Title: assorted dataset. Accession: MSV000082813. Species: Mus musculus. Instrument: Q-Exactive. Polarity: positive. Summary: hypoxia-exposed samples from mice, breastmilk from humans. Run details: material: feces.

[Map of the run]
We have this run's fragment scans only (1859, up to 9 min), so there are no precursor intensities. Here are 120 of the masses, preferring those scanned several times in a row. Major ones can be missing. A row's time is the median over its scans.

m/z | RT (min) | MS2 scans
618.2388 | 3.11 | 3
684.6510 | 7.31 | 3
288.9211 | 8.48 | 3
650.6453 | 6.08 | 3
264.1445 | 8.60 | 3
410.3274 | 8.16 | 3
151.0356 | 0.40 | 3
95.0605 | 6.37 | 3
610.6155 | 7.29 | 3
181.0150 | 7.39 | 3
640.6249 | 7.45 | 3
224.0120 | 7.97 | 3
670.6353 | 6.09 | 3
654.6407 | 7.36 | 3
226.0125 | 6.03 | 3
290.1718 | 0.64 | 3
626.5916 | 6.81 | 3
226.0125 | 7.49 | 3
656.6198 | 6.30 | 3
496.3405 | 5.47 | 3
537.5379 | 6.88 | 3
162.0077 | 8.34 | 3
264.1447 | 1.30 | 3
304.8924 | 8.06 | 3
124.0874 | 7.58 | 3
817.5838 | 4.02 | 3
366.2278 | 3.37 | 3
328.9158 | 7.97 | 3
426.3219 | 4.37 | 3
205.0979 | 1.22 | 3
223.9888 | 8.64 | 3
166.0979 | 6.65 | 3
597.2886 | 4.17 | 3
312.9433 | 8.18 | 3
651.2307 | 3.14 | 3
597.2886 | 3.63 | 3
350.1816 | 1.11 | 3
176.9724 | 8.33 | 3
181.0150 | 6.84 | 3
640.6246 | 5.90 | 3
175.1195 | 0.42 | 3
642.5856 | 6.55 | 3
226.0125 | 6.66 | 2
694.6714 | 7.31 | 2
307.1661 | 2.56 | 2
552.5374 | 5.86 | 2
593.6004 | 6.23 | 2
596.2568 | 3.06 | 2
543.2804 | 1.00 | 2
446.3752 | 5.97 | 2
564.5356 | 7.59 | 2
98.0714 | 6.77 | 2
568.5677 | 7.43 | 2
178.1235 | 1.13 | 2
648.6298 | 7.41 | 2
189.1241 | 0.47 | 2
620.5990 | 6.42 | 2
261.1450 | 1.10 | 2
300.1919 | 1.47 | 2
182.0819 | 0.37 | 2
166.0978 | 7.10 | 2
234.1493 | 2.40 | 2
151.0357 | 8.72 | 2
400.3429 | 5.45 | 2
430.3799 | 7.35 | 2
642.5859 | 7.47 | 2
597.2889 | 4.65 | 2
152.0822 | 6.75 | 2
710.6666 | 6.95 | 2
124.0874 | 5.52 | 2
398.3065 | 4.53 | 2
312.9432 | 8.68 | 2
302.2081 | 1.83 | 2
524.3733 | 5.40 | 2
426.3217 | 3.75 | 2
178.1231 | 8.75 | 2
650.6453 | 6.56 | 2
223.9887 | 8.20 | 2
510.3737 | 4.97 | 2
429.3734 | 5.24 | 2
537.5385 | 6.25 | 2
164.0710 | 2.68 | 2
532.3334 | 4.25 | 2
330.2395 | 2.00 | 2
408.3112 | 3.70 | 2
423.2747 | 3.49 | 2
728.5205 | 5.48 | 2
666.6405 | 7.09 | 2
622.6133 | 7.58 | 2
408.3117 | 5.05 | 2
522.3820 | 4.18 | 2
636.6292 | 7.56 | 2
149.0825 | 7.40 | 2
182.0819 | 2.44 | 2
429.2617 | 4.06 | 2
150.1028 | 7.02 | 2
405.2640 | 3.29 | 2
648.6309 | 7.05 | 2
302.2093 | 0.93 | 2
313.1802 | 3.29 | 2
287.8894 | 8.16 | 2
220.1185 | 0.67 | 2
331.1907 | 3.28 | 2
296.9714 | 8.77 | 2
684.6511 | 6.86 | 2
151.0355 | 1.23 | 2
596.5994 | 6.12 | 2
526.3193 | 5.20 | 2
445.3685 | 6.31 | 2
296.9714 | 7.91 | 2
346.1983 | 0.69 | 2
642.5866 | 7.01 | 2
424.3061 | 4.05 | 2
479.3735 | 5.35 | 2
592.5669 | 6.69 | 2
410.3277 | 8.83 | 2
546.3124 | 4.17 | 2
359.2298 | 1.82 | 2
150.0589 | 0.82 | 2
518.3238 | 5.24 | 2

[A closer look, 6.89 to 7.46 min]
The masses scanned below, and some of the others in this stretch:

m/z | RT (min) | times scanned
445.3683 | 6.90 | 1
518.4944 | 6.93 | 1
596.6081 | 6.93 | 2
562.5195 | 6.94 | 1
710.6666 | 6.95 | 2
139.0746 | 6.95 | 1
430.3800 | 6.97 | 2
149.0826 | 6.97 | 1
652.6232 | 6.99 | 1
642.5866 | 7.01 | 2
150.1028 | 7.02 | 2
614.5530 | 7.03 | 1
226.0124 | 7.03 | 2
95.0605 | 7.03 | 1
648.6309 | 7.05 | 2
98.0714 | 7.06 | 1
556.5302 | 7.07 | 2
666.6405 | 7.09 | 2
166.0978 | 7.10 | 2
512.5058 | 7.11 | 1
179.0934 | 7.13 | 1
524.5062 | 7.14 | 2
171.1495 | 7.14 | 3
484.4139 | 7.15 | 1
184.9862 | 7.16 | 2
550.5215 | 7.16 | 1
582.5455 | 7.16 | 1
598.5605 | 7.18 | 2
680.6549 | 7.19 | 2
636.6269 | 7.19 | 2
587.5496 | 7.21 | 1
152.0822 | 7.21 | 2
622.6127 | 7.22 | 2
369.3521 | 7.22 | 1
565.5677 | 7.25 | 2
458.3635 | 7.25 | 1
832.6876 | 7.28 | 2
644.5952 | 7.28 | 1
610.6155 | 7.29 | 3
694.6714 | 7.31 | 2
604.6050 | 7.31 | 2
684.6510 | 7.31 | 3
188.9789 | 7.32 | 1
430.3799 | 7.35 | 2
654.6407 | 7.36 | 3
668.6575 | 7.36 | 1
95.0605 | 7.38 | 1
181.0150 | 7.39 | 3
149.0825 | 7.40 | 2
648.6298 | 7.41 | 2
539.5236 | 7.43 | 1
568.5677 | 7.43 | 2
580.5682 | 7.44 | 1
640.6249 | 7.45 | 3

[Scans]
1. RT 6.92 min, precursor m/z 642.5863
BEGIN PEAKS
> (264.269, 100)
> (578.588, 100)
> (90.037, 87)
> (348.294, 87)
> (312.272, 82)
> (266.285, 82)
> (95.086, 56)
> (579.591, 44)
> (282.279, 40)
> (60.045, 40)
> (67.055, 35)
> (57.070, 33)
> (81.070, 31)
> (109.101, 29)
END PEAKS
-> Likely formula C39H79NO3S ([M+H]+, ion C39H80NO3S+).
Assigned peaks: 57.070 = C4H9+; 60.045 = C2H6NO+; 67.055 = C5H7+; 81.070 = C6H9+; 90.037 = C3H8NS+; 95.086 = C7H11+; 109.101 = C8H13+; 264.269 = C18H34N+; 266.285 = C18H36N+; 282.279 = C18H36NO+; 312.272 = C19H38NS+; 348.294 = C19H42NO2S+; 578.588 = C38H76NO2+ (CH4OS lost)

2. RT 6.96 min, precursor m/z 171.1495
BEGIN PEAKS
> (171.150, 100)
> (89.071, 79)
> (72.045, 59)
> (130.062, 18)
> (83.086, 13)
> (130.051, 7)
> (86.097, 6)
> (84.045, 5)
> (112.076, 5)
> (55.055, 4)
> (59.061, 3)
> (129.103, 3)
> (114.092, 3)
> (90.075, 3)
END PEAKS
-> Likely formula C9H18N2O ([M+H]+, ion C9H19N2O+).
Assigned peaks: 55.055 = C4H7+ (C5H12N2O lost); 59.061 = C2H7N2+ (C7H12O lost); 72.045 = C3H6NO+ (C6H13N lost); 83.086 = C6H11+ (C3H8N2O lost); 84.045 = C4H6NO+ (C5H13N lost); 86.097 = C5H12N+ (C4H7NO lost); 89.071 = C3H9N2O+ (C6H10 lost); 112.076 = C6H10NO+ (C3H9N lost); 171.150 = C9H19N2O+ (precursor)
Structure candidates for C9H18N2O [M+H]+, most likely first: 3-Cyclohexyl-1,1-dimethylurea, CN(C)C(=O)NC1CCCCC1 0.45; other 0.55

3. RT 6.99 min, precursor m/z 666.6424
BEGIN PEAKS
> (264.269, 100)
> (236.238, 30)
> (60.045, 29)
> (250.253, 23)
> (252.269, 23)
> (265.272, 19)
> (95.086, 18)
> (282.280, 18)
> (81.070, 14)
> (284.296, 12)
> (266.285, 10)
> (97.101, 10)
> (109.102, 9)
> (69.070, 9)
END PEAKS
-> Likely formula C42H83NO4 ([M+H]+, ion C42H84NO4+).
Assigned peaks: 60.045 = C2H6NO+; 69.070 = C5H9+; 81.070 = C6H9+; 95.086 = C7H11+; 97.101 = C7H13+; 109.102 = C8H13+; 236.238 = C16H30N+; 250.253 = C17H32N+; 252.269 = C17H34N+; 264.269 = C18H34N+; 266.285 = C18H36N+; 282.280 = C18H36NO+; 284.296 = C18H38NO+

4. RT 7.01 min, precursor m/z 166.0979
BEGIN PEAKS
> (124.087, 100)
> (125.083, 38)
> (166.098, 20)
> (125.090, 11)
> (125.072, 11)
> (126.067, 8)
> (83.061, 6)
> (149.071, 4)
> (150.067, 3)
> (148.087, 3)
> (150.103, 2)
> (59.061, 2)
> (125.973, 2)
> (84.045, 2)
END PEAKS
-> Likely formula C8H11N3O ([M+H]+, ion C8H12N3O+).
Assigned peaks: 83.061 = C4H7N2+ (C4H5NO lost); 124.087 = C6H10N3+ (C2H2O lost); 125.072 = C6H9N2O+ (C2H3N lost); 126.067 = C5H8N3O+ (C3H4 lost); 149.071 = C8H9N2O+ (NH3 lost); 166.098 = C8H12N3O+ (precursor)
Structure candidates for C8H11N3O [M+H]+, most likely first: N-(2,5-dimethylpyrimidin-4-yl)acetamide, CC(=O)Nc1nc(C)ncc1C (in silico) 0.09; CC(=O)Nc1cnc(C)nc1C (in silico) 0.04; CC(=O)Nc1nc(C)cnc1C (in silico) 0.04; other 0.83

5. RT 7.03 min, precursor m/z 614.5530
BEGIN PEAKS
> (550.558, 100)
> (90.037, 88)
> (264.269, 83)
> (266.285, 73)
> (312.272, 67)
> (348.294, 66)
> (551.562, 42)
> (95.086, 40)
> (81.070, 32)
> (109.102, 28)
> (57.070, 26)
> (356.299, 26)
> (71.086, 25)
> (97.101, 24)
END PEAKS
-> Tentative composition C37H76NO3S+.
Assigned peaks: 57.070 = C4H9+; 71.086 = C5H11+; 81.070 = C6H9+; 90.037 = C3H8NS+; 95.086 = C7H11+; 97.101 = C7H13+; 109.102 = C8H13+; 264.269 = C18H34N+; 266.285 = C18H36N+; 312.272 = C19H38NS+; 348.294 = C19H42NO2S+; 356.299 = C21H42NOS+; 550.558 = C36H72NO2+ (CH4OS lost)

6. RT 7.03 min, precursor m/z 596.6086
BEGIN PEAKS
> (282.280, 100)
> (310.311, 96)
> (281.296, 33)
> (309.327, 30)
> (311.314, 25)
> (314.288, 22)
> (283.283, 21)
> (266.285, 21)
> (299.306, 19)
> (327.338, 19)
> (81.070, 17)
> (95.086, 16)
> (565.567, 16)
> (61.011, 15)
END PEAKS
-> Precursor loses CH5N to 565.567. By mass alone: 95.086 C7H11+, 81.070 C6H9+. No confident formula. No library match.

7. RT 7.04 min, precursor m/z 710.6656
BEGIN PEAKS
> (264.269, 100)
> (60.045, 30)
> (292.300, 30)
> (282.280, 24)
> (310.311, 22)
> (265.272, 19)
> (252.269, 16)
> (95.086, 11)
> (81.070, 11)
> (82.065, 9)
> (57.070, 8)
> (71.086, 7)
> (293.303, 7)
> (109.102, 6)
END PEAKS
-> A weak lead: Cer 44:1;O4, C44H87NO5, [M+H]+.
Assigned peaks: 57.070 = C4H9+; 60.045 = C2H6NO+; 71.086 = C5H11+; 81.070 = C6H9+; 82.065 = C5H8N+; 95.086 = C7H11+; 109.102 = C8H13+; 252.269 = C17H34N+; 264.269 = C18H34N+; 282.280 = C18H36NO+; 292.300 = C20H38N+; 310.311 = C20H40NO+

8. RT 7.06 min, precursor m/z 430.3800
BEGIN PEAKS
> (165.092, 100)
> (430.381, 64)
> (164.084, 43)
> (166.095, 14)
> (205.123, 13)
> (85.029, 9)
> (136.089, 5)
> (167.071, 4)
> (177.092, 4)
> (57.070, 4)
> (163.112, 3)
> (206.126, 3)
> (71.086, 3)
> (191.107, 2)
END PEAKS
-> By mass alone: 85.029 C4H5O2+. No confident formula. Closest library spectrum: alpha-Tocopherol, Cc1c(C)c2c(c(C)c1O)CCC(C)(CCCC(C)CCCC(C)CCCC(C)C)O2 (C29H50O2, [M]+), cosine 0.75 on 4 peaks; too weak to name it.

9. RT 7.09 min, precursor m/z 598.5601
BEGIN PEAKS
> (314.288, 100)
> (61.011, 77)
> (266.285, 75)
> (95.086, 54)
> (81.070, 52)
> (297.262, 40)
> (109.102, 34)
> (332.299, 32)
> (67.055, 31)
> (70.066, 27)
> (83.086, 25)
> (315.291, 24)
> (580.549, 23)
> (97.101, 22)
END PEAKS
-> Tentative composition C37H76NO2S+.
Assigned peaks: 61.011 = C2H5S+; 67.055 = C5H7+; 70.066 = C4H8N+; 81.070 = C6H9+; 83.086 = C6H11+; 95.086 = C7H11+; 97.101 = C7H13+; 109.102 = C8H13+; 266.285 = C18H36N+; 297.262 = C19H37S+; 314.288 = C19H40NS+; 332.299 = C19H42NOS+; 580.549 = C37H74NOS+ (H2O lost)

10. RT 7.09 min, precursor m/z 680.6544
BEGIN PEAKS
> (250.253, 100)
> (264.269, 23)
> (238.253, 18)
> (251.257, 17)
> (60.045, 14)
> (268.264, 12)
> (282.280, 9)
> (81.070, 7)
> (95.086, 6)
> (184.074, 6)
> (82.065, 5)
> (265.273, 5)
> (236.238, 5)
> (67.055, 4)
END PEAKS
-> Likely formula C43H85NO4 ([M+H]+, ion C43H86NO4+).
Assigned peaks: 60.045 = C2H6NO+; 67.055 = C5H7+; 81.070 = C6H9+; 82.065 = C5H8N+; 95.086 = C7H11+; 236.238 = C16H30N+; 238.253 = C16H32N+; 250.253 = C17H32N+; 264.269 = C18H34N+; 268.264 = C17H34NO+; 282.280 = C18H36NO+

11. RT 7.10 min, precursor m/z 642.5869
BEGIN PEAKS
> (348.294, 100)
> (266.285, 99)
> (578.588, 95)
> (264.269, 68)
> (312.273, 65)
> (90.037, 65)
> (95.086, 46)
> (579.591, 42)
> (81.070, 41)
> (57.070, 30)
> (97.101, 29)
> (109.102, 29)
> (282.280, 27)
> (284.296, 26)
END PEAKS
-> Likely formula C39H79NO3S ([M+H]+, ion C39H80NO3S+).
Assigned peaks: 57.070 = C4H9+; 81.070 = C6H9+; 90.037 = C3H8NS+; 95.086 = C7H11+; 97.101 = C7H13+; 109.102 = C8H13+; 264.269 = C18H34N+; 266.285 = C18H36N+; 282.280 = C18H36NO+; 284.296 = C18H38NO+; 312.273 = C19H38NS+; 348.294 = C19H42NO2S+; 578.588 = C38H76NO2+ (CH4OS lost)

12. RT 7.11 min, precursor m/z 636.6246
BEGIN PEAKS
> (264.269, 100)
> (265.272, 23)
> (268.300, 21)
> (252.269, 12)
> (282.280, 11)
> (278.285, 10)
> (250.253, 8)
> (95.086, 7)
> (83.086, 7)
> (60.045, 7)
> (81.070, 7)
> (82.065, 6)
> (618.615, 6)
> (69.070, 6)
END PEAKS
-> By mass alone: 95.086 C7H11+, 83.086 C6H11+, 82.065 C5H8N+, 81.070 C6H9+, 69.070 C5H9+, 60.045 C2H6NO+. No confident formula. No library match.

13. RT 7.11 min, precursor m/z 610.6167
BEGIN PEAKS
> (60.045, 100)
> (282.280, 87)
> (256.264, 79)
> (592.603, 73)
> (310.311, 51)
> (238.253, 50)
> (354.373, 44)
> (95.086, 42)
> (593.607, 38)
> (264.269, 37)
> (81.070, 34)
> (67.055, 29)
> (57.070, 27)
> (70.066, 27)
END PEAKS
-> A weak lead: Cer 39:0;O2, C39H79NO3, [M+H]+.
Assigned peaks: 57.070 = C4H9+; 60.045 = C2H6NO+; 67.055 = C5H7+; 70.066 = C4H8N+; 81.070 = C6H9+; 95.086 = C7H11+; 238.253 = C16H32N+; 256.264 = C16H34NO+; 264.269 = C18H34N+; 282.280 = C18H36NO+; 310.311 = C20H40NO+; 354.373 = C23H48NO+; 592.603 = C39H78NO2+ (H2O lost)

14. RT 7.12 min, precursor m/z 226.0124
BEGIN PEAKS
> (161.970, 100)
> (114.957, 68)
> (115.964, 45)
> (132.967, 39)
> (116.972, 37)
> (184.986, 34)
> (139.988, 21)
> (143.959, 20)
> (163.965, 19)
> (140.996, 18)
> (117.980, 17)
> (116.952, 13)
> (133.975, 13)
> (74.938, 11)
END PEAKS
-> Likely inorganic or metal-containing ion.

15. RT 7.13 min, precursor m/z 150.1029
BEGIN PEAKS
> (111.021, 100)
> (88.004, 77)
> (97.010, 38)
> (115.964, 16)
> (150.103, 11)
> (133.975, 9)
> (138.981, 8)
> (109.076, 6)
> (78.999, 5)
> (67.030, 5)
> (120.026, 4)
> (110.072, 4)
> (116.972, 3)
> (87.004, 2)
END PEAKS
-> Tentative composition C8H12N3+. The call may need more than this one scan. Much of the strong signal is not assigned to this ion.

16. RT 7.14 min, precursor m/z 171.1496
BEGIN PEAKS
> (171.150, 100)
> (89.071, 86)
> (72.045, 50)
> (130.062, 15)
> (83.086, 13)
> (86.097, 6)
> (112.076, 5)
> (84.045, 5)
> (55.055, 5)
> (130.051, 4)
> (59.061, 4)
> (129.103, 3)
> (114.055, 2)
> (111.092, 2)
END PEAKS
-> Likely formula C9H18N2O ([M+H]+, ion C9H19N2O+).
Assigned peaks: 55.055 = C4H7+ (C5H12N2O lost); 59.061 = C2H7N2+ (C7H12O lost); 72.045 = C3H6NO+ (C6H13N lost); 83.086 = C6H11+ (C3H8N2O lost); 84.045 = C4H6NO+ (C5H13N lost); 86.097 = C5H12N+ (C4H7NO lost); 89.071 = C3H9N2O+ (C6H10 lost); 112.076 = C6H10NO+ (C3H9N lost); 171.150 = C9H19N2O+ (precursor)
Structure candidates for C9H18N2O [M+H]+, most likely first: 3-Cyclohexyl-1,1-dimethylurea, CN(C)C(=O)NC1CCCCC1 0.45; other 0.55

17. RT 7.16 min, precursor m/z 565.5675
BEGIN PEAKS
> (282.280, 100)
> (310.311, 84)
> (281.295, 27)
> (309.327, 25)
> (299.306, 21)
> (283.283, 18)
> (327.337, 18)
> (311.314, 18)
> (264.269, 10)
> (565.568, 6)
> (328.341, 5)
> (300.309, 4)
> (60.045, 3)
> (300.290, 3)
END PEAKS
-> Likely N-[2-(hexadecanoylamino)ethyl]octadecanamide, CCCCCCCCCCCCCCCCCC(=O)NCCNC(=O)CCCCCCCCCCCCCCC or a close isomer (C36H72N2O2, [M+H]+).
Assigned peaks: 264.269 = C18H34N+; 281.295 = C18H37N2+; 282.280 = C18H36NO+; 299.306 = C18H39N2O+; 309.327 = C20H41N2+; 310.311 = C20H40NO+; 327.337 = C20H43N2O+; 565.568 = C36H73N2O2+ (precursor)

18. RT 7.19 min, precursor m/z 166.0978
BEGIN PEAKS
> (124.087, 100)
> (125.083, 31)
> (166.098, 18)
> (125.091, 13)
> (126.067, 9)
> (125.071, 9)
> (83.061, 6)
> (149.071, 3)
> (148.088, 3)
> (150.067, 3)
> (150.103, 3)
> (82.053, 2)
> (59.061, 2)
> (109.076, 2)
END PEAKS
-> Likely formula C8H11N3O ([M+H]+, ion C8H12N3O+).
Assigned peaks: 83.061 = C4H7N2+ (C4H5NO lost); 124.087 = C6H10N3+ (C2H2O lost); 125.071 = C6H9N2O+ (C2H3N lost); 126.067 = C5H8N3O+ (C3H4 lost); 166.098 = C8H12N3O+ (precursor)
Structure candidates for C8H11N3O [M+H]+, most likely first: N-(2,5-dimethylpyrimidin-4-yl)acetamide, CC(=O)Nc1nc(C)ncc1C (in silico) 0.09; CC(=O)Nc1cnc(C)nc1C (in silico) 0.04; CC(=O)Nc1nc(C)cnc1C (in silico) 0.04; other 0.83

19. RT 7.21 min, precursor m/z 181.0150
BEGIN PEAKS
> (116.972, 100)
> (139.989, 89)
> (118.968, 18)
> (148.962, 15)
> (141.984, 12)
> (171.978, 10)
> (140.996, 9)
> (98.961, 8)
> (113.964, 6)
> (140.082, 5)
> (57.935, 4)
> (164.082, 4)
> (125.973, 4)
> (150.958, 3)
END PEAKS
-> Likely inorganic or metal-containing ion.

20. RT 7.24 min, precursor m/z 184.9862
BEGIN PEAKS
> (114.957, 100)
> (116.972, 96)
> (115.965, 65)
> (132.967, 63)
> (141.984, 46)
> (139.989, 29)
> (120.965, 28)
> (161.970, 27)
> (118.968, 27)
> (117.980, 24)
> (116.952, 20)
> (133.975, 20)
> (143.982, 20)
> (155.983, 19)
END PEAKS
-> Likely inorganic or metal-containing ion.

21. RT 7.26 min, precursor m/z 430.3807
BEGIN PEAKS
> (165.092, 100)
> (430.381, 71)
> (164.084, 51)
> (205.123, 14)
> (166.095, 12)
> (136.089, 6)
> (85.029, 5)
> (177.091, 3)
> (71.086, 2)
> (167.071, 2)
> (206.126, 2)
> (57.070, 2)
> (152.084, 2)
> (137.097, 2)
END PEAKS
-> By mass alone: 85.029 C4H5O2+. No confident formula. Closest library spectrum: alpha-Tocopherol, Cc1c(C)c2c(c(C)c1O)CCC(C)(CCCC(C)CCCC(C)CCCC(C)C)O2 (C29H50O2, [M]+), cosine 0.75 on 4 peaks; too weak to name it.

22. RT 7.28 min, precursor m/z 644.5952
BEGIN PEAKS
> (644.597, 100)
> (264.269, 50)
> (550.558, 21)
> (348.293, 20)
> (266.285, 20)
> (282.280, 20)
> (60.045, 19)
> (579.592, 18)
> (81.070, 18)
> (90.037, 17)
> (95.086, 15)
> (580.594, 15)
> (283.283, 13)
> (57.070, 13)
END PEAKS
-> Likely the lipid Cer 40:1;O2 (C40H79NO3, [M+Na]+). Another ion of the same compound would help confirm this.
Assigned peaks: 57.070 = C4H9+; 60.045 = C2H6NO+; 81.070 = C6H9+; 95.086 = C7H11+; 264.269 = C18H34N+; 266.285 = C18H36N+; 282.280 = C18H36NO+; 550.558 = C36H72NO2+ (C4H7NaO lost); 644.597 = C40H79NNaO3+ (precursor)

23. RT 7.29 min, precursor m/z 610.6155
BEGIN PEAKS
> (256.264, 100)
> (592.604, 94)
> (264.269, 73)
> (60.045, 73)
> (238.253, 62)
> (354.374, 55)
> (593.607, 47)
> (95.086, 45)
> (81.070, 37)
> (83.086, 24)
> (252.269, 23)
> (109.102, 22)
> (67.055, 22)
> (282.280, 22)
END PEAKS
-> A weak lead: Cer 39:0;O2, C39H79NO3, [M+H]+.
Assigned peaks: 60.045 = C2H6NO+; 67.055 = C5H7+; 81.070 = C6H9+; 83.086 = C6H11+; 95.086 = C7H11+; 109.102 = C8H13+; 238.253 = C16H32N+; 252.269 = C17H34N+; 256.264 = C16H34NO+; 264.269 = C18H34N+; 282.280 = C18H36NO+; 354.374 = C23H48NO+; 592.604 = C39H78NO2+ (H2O lost)

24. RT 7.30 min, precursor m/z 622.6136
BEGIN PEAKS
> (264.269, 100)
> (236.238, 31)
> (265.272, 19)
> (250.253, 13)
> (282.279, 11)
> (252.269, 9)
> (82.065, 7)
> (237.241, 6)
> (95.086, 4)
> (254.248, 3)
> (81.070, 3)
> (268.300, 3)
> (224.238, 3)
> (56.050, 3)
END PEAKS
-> Comes out with scan 22, and the two masses fit one molecule, C40H79NO3, as [M+Na]+ there and [M+H]+ here. [M+H]+ of Cer 40:1;O2, C40H79NO3 (rule-based lipid annotation).
Assigned peaks: 82.065 = C5H8N+; 236.238 = C16H30N+; 250.253 = C17H32N+; 252.269 = C17H34N+; 264.269 = C18H34N+; 282.279 = C18H36NO+

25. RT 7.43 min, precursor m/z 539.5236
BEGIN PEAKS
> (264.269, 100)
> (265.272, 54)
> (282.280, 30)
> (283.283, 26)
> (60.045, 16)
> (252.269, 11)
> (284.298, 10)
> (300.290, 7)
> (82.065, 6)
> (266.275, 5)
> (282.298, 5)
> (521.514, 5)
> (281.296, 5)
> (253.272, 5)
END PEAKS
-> Likely the lipid Cer 34:1;O2 (C34H67NO3, [M+H]+). The selected precursor is its M+1 isotope peak.

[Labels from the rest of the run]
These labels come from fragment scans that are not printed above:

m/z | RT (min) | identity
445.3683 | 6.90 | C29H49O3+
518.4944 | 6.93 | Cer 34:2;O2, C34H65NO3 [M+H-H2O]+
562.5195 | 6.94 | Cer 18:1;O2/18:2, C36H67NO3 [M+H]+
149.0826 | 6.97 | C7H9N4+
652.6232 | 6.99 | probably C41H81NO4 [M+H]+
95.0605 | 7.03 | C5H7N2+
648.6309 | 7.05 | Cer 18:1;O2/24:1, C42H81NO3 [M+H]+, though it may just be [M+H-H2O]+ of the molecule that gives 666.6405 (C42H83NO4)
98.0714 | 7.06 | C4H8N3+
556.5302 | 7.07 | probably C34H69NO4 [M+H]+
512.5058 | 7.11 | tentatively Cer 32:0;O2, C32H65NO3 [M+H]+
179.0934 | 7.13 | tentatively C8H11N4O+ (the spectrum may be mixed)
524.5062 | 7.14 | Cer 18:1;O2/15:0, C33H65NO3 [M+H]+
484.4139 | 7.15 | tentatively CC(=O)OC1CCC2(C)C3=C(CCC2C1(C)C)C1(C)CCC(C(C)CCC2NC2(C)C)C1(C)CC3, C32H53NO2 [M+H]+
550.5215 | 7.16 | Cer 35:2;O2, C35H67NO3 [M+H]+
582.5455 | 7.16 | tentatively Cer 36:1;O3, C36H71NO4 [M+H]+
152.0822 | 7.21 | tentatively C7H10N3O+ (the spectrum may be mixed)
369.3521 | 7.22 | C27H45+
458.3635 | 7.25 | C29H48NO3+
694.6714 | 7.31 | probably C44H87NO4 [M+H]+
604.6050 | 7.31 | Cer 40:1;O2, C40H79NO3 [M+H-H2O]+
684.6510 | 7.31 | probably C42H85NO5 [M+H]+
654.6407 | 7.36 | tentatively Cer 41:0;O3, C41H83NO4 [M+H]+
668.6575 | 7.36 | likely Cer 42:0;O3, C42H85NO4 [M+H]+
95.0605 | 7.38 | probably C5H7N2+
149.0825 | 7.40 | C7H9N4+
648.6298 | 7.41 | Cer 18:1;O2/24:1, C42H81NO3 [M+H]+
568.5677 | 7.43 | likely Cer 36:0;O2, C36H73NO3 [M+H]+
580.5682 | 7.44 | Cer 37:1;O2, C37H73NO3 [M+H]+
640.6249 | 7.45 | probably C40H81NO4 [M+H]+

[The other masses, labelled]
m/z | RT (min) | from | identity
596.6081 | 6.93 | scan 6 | unlabelled
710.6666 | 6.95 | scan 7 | tentatively Cer 44:1;O4, C44H87NO5 [M+H]+
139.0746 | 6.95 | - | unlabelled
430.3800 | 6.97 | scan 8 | unlabelled
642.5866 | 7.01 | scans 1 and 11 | probably C39H79NO3S [M+H]+
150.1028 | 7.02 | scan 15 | tentatively C8H12N3+ (the spectrum may be mixed)
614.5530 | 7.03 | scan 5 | tentatively C37H76NO3S+
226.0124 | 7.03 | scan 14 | probably an inorganic or metal-containing ion
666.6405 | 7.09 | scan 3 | probably C42H83NO4 [M+H]+
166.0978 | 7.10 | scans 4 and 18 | probably C8H11N3O [M+H]+
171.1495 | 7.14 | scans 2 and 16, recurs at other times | probably C9H18N2O [M+H]+ (perhaps background, or a peak's tail)
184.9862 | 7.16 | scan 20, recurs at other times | probably an inorganic or metal-containing ion (perhaps background, or a peak's tail)
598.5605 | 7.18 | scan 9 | tentatively C37H76NO2S+
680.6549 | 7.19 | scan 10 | probably C43H85NO4 [M+H]+
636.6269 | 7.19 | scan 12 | unlabelled
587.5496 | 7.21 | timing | probably [M+Na]+ of the molecule that gives 565.5677 (likely N-[2-(hexadecanoylamino)ethyl]octadecanamide or an isomer), usually a lab contaminant
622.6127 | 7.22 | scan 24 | Cer 40:1;O2, C40H79NO3 [M+H]+
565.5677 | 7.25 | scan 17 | likely N-[2-(hexadecanoylamino)ethyl]octadecanamide or an isomer, C36H72N2O2 [M+H]+, usually a lab contaminant
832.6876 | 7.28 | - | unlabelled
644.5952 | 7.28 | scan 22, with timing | probably [M+Na]+ of the molecule that gives 622.6127 (Cer 40:1;O2)
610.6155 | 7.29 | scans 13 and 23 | tentatively Cer 39:0;O2, C39H79NO3 [M+H]+
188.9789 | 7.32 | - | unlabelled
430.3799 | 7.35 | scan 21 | unlabelled
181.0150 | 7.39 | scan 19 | probably an inorganic or metal-containing ion
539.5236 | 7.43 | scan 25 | perhaps an isotope peak of C34H68NO3+

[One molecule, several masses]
- At 7.22 min, 2 masses probably come from one molecule, Cer 40:1;O2 (C40H79NO3): 622.6127 [M+H]+ and 644.5952 [M+Na]+.
- At 7.25 min, 2 masses probably come from one molecule, likely N-[2-(hexadecanoylamino)ethyl]octadecanamide or an isomer (C36H72N2O2), usually a lab contaminant: 565.5677 [M+H]+ and 587.5496 [M+Na]+.